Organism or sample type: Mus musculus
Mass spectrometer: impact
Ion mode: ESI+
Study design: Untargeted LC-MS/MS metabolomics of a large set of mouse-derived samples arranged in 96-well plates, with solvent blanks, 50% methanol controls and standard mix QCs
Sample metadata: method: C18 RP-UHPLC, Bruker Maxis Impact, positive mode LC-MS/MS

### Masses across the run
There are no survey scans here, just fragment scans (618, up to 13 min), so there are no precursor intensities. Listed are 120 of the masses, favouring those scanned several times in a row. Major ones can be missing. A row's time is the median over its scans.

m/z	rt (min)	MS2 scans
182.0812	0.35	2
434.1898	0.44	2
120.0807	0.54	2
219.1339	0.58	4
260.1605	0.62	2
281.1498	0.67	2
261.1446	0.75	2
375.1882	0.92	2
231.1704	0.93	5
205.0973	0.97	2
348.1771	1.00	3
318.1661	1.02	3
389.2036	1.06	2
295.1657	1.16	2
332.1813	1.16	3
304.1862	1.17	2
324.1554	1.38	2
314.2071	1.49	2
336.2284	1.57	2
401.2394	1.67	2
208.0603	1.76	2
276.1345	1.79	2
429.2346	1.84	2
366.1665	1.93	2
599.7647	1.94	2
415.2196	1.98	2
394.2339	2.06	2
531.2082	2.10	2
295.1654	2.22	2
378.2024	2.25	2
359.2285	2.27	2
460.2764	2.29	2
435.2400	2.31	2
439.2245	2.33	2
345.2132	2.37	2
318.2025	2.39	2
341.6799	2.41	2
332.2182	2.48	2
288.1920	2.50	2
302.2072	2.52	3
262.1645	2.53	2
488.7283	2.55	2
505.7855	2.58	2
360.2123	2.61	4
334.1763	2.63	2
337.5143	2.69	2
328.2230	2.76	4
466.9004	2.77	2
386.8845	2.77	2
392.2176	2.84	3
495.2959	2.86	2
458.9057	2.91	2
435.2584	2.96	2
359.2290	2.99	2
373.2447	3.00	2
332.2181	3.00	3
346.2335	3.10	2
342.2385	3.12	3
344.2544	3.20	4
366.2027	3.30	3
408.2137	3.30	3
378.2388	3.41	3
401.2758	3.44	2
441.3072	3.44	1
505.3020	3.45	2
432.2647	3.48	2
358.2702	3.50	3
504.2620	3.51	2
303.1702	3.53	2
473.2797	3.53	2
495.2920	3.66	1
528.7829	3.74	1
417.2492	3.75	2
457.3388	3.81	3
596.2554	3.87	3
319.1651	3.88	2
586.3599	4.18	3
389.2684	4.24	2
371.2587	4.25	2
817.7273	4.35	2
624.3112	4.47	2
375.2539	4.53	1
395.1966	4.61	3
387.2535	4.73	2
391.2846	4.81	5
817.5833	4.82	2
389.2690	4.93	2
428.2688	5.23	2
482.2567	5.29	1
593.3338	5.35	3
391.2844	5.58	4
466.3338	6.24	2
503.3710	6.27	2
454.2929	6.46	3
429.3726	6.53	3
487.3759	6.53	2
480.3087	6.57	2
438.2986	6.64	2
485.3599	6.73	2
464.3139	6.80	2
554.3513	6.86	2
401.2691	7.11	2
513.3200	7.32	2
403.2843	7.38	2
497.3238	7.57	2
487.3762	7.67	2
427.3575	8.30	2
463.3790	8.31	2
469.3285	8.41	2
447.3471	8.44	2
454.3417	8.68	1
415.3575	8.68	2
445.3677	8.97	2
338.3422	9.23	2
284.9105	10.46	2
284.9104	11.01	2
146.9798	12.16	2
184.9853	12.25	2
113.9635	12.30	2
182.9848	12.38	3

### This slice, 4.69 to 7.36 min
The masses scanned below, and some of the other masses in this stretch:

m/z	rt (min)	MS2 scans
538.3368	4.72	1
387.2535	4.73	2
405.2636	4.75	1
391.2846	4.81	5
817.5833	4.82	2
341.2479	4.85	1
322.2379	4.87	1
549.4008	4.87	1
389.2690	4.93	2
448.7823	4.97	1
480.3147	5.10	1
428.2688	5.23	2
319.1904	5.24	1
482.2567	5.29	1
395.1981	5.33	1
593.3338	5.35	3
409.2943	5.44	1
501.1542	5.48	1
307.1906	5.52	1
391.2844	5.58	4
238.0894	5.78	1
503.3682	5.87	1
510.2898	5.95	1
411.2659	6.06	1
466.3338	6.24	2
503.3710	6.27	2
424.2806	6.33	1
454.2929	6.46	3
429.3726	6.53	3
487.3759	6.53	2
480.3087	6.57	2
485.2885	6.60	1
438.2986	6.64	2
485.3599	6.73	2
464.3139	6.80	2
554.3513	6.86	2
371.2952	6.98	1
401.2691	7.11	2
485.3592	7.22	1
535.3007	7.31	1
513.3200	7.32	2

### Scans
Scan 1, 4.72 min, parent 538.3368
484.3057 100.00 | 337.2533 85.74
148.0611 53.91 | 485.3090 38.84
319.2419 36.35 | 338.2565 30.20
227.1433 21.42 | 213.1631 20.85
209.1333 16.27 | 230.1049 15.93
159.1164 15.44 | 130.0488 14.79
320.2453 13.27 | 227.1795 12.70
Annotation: C29H47NO8, seen as [M+H]+. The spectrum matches Glu-CA, CC(CCC(=O)NC(CCC(=O)O)C(=O)O)C1CCC2C3C(O)CC4CC(O)CCC4(C)C3CC(O)C12C (MSI level 2).
Peak formulas, by exact mass: 130.0488: C5H8NO3+; 148.0611: C5H10NO4+ (piece *NC(CCC(=O)O)C(=O)O); 159.1164: C12H15+; 209.1333: C16H17+; 213.1631: C16H21+; 227.1433: C16H19O+; 227.1795: C17H23+; 484.3057: C29H42NO5+

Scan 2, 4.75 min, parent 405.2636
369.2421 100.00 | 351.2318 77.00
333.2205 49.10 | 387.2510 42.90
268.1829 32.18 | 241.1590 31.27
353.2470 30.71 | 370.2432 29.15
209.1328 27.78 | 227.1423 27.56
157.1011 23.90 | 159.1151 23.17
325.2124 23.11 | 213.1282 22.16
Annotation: Likely formula C24H36O5 ([M+H]+, ion C24H37O5+). Confidence 0.81. Class: Steroids and steroid derivatives.
Structure candidates for C24H36O5 [M+H]+, most likely first: 0.15 12alpha-hydroxy-3,7-diketocholanic acid, CC(CCC(=O)O)C1CCC2C3C(=O)CC4CC(=O)CCC4(C)C3CC(O)C12C; 0.09 3alpha,12alpha-Dihydroxy-6-oxo-5beta-chol-7-en-24-oic Acid, CC(CCC(=O)O)C1CCC2C3=CC(=O)C4CC(O)CCC4(C)C3CC(O)C21C; 0.04 6,7-diketolithocholic acid, CC(CCC(=O)O)C1CCC2C3C(=O)C(=O)C4CC(O)CCC4(C)C3CCC12C; 0.04 3alpha-Hydroxy-1,7-dioxo-5beta-cholan-24-oic Acid, CC(CCC(=O)O)C1CCC2C3C(=O)CC4CC(O)CC(=O)C4(C)C3CCC12C; 0.03 2beta,3beta-Dihydroxy-6-oxo-5alpha-chol-7-en-24-oic acid, CC(CCC(=O)O)C1CCC2C3=CC(=O)C4CC(O)C(O)CC4(C)C3CCC21C; 0.65 something else
Peak formulas, by exact mass: 157.1011: C12H13+; 209.1328: C16H17+; 213.1282: C15H17O+; 227.1423: C16H19O+; 241.1590: C17H21O+; 268.1829: C19H24O+•; 333.2205: C24H29O+; 351.2318: C24H31O2+; 369.2421: C24H33O3+; 387.2510: C24H35O4+

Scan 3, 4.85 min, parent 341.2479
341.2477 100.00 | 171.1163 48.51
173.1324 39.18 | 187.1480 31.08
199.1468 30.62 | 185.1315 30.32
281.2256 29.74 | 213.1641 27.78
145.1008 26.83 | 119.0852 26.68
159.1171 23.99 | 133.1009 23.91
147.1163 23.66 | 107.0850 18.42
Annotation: Likely formula C23H36O4 ([M+H-2H2O]+, ion C23H33O2+). Confidence 0.83. Class: Steroids and steroid derivatives.
Structure candidates for C23H36O4 [M+H-2H2O]+, most likely first: 0.08 CC(CC(=O)O)C1CCC2C3C=CC4CC(O)CCC4(C)C3CC(O)C12C; 0.03 CC(CC(=O)O)C1C=CC2C3C(O)CC4CC(O)CCC4(C)C3CCC12C (in silico); 0.89 something else
Peak formulas, by exact mass: 107.0850: C8H11+; 119.0852: C9H11+; 133.1009: C10H13+; 145.1008: C11H13+; 147.1163: C11H15+; 159.1171: C12H15+; 171.1163: C13H15+; 173.1324: C13H17+; 185.1315: C14H17+; 187.1480: C14H19+; 213.1641: C16H21+; 281.2256: C21H29+; 341.2477: C23H33O2+ precursor

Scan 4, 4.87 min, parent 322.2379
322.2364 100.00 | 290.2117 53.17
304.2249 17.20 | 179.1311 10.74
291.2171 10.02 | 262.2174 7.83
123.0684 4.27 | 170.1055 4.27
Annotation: Likely formula C19H31NO3 ([M+H]+, ion C19H32NO3+). Confidence 0.95.
Structure candidates for C19H31NO3 [M+H]+, most likely first: 0.27 methyl 12-(5-hydroxy-6-methyl-2-pyridinyl)dodecanoate, COC(=O)CCCCCCCCCCCc1ccc(O)c(C)n1; 0.73 something else
Peak formulas, by exact mass: 179.1311: C11H17NO+•; 262.2174: C17H28NO+; 290.2117: C18H28NO2+; 322.2364: C19H32NO3+ precursor

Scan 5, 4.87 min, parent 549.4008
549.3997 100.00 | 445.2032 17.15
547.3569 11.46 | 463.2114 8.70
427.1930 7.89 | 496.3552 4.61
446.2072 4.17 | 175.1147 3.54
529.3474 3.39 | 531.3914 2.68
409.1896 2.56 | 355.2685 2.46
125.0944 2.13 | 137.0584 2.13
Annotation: Precursor loses H2O to 531.3914. No formula scored well. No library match.

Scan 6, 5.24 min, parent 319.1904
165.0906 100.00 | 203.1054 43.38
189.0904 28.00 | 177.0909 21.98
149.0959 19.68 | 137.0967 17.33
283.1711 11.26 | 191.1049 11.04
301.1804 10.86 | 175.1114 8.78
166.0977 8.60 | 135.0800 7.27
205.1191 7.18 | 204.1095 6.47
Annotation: Likely formula C19H26O4 ([M+H]+, ion C19H27O4+). Confidence 0.95.
Peak formulas, by exact mass: 135.0800: C9H11O+; 137.0967: C9H13O+; 149.0959: C10H13O+; 165.0906: C10H13O2+; 175.1114: C12H15O+; 177.0909: C11H13O2+; 189.0904: C12H13O2+; 301.1804: C19H25O3+

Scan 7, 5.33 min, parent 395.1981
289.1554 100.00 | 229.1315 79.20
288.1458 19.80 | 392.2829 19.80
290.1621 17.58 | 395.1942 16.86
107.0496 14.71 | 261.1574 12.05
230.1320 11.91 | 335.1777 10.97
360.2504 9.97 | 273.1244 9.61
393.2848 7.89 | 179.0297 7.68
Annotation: Likely formula C23H26N2O4 ([M+H]+, ion C23H27N2O4+). Confidence 0.91.
Peak formulas, by exact mass: 107.0496: C7H7O+; 273.1244: C15H17N2O3+; 288.1458: C16H20N2O3+•; 289.1554: C16H21N2O3+; 290.1621: C16H22N2O3+•; 395.1942: C23H27N2O4+ precursor

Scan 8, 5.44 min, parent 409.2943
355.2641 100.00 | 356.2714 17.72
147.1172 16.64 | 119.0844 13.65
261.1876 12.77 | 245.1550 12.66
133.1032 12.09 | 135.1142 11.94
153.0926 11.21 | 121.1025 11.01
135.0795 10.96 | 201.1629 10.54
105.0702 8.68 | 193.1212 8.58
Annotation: Ion formula C24H41O5+; adduct and structure open. Confidence 1.00. Class: Steroids and steroid derivatives.
Structure candidates for C24H40O5 [M+H]+, most likely first: 0.28 Muricholic acid, CC(CCC(=O)O)C1CCC2C3C(O)C(O)C4CC(O)CCC4(C)C3CCC12C; 0.05 cholic acid, CC(CCC(=O)O)C1CCC2C3C(O)CC4CC(O)CCC4(C)C3CC(O)C12C; 0.05 1beta,3alpha,7alpha-Trihydroxy-5beta-cholan-24-oic Acid, CC(CCC(=O)O)C1CCC2C3C(O)CC4CC(O)CC(O)C4(C)C3CCC12C; 0.03 1,3,12-Trihydroxycholan-24-oic acid, CC(CCC(=O)O)C1CCC2C3CCC4CC(O)CC(O)C4(C)C3CC(O)C12C; 0.59 something else
Peak formulas, by exact mass: 105.0702: C8H9+; 135.0795: C9H11O+; 147.1172: C11H15+; 193.1212: C12H17O2+; 201.1629: C15H21+; 355.2641: C24H35O2+; 356.2714: C24H36O2+•

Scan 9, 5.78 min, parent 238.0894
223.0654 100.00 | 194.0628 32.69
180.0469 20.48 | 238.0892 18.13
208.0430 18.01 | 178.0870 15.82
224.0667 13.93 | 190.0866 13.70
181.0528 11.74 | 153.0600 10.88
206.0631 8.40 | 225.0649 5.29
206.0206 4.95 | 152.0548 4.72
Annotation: Precursor loses CH4S to 190.0866. Tentative formulas, best first: C12H16NO2S+, score 0.81. The first would be C12H15NO2S as [M+H]+. Assuming C12H16NO2S+: assigned ions: 208.0430 C10H10NO2S+, 206.0631 C11H12NOS+, 194.0628 C10H12NOS+, 190.0866 C11H12NO2+, 180.0469 C9H10NOS+, 178.0870 C10H12NO2+. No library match.

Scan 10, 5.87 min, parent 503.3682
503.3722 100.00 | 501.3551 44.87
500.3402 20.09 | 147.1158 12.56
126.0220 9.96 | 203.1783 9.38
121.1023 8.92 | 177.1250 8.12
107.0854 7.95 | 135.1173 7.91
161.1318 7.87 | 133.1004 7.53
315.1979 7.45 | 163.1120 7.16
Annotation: Small ions: 163.1120 C11H15O+, 161.1318 C12H17+, 135.1173 C10H15+, 133.1004 C10H13+, 107.0854 C8H11+. No formula scored well. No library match.

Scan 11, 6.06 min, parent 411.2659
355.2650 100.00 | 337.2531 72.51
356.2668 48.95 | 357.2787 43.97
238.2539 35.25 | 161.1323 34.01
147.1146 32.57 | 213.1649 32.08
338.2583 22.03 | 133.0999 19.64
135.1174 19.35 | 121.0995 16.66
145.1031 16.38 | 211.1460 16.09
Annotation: Small ions: 161.1323 C12H17+, 135.1174 C10H15+. No formula scored well. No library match.

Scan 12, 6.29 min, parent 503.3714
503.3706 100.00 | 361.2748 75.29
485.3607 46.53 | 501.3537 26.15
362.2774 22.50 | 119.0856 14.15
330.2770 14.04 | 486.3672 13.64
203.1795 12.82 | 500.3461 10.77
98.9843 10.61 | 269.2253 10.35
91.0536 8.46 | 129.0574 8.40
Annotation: Precursor loses H2O to 485.3607. Small ions: 119.0856 C9H11+, 91.0536 C7H7+. Tentative formulas, best first: C29H52NaO5+, score 0.20. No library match.

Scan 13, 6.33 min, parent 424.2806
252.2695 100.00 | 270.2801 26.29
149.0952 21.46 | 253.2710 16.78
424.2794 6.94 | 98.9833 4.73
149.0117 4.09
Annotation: Likely formula C20H42NO6P ([M+H]+, ion C20H43NO6P+). Confidence 0.86. Class: Glycerophospholipids.
Peak formulas, by exact mass: 98.9833: H4O4P+; 149.0952: C10H13O+; 252.2695: C17H34N+; 270.2801: C17H36NO+; 424.2794: C20H43NO6P+ precursor

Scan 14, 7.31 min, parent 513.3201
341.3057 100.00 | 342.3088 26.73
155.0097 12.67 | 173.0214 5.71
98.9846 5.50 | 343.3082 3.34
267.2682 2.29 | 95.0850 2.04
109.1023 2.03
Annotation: Probably LPG 18:0, C24H49O9P, as [M+H]+. Confidence 0.74.
Peak formulas, by exact mass: 98.9846: H4O4P+; 155.0097: C3H8O5P+; 173.0214: C3H10O6P+; 341.3057: C21H41O3+

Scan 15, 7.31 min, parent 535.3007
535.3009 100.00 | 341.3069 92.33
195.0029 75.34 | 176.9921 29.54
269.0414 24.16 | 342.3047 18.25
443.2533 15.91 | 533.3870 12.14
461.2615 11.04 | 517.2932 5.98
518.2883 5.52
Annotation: Appears at about the same time as scan 14, and together they fit one molecule, C24H49O9P, as [M+H]+ there and [M+Na]+ here. So this ion is probably C24H49NaO9P+.
Peak formulas, by exact mass: 176.9921: C3H7NaO5P+; 195.0029: C3H9NaO6P+; 461.2615: C21H43NaO7P+; 535.3009: C24H49NaO9P+ precursor

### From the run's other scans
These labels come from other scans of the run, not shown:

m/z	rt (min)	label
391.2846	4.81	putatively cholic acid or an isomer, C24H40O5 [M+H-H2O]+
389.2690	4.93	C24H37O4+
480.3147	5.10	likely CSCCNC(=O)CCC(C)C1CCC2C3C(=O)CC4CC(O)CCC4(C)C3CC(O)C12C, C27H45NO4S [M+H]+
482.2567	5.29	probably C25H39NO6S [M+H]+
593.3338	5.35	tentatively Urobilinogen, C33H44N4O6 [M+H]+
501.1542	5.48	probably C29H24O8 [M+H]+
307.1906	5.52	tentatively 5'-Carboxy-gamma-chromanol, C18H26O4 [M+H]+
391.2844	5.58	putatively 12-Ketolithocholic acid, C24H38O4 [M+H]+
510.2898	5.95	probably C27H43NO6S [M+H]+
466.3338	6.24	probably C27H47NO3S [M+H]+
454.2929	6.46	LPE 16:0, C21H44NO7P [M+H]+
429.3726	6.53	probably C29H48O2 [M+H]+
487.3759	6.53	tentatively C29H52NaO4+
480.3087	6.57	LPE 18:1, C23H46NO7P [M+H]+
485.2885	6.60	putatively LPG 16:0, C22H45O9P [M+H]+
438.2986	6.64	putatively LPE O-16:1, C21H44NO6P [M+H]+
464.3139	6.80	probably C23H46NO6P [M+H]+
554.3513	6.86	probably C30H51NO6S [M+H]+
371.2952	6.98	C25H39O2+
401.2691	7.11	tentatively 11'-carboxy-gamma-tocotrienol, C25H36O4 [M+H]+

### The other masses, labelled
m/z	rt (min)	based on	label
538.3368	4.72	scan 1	putatively Glu-CA, C29H47NO8 [M+H]+
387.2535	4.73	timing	probably [M+H-H2O]+ of the molecule that gives 405.2636 (C24H36O5)
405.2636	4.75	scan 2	probably C24H36O5 [M+H]+
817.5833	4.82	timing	probably [2M+H]+ of the molecule that gives 391.2846 (putatively cholic acid or an isomer)
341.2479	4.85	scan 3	probably C23H36O4 [M+H-2H2O]+
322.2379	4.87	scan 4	probably C19H31NO3 [M+H]+
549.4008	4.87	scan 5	unknown
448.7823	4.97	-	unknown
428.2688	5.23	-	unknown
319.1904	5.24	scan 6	probably C19H26O4 [M+H]+
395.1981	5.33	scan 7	probably C23H26N2O4 [M+H]+
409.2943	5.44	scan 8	C24H41O5+
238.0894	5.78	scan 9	unknown
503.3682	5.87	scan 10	unknown
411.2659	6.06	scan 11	unknown
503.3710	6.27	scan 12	unknown
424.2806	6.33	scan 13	probably C20H42NO6P [M+H]+
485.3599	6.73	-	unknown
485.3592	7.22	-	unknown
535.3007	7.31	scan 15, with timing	probably [M+Na]+ of the molecule that gives 513.3200 (likely LPG 18:0)
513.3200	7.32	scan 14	likely LPG 18:0, C24H49O9P [M+H]+

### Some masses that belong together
- At 4.75 min, 2 masses probably come from one molecule, C24H36O5: 405.2636 [M+H]+ and 387.2535 [M+H-H2O]+.
- At 4.81 min, 2 masses probably come from one molecule, putatively cholic acid or an isomer (C24H40O5): 391.2846 [M+H-H2O]+ and 817.5833 [2M+H]+.
- At 7.32 min, 2 masses probably come from one molecule, likely LPG 18:0 (C24H49O9P): 513.3200 [M+H]+ and 535.3007 [M+Na]+.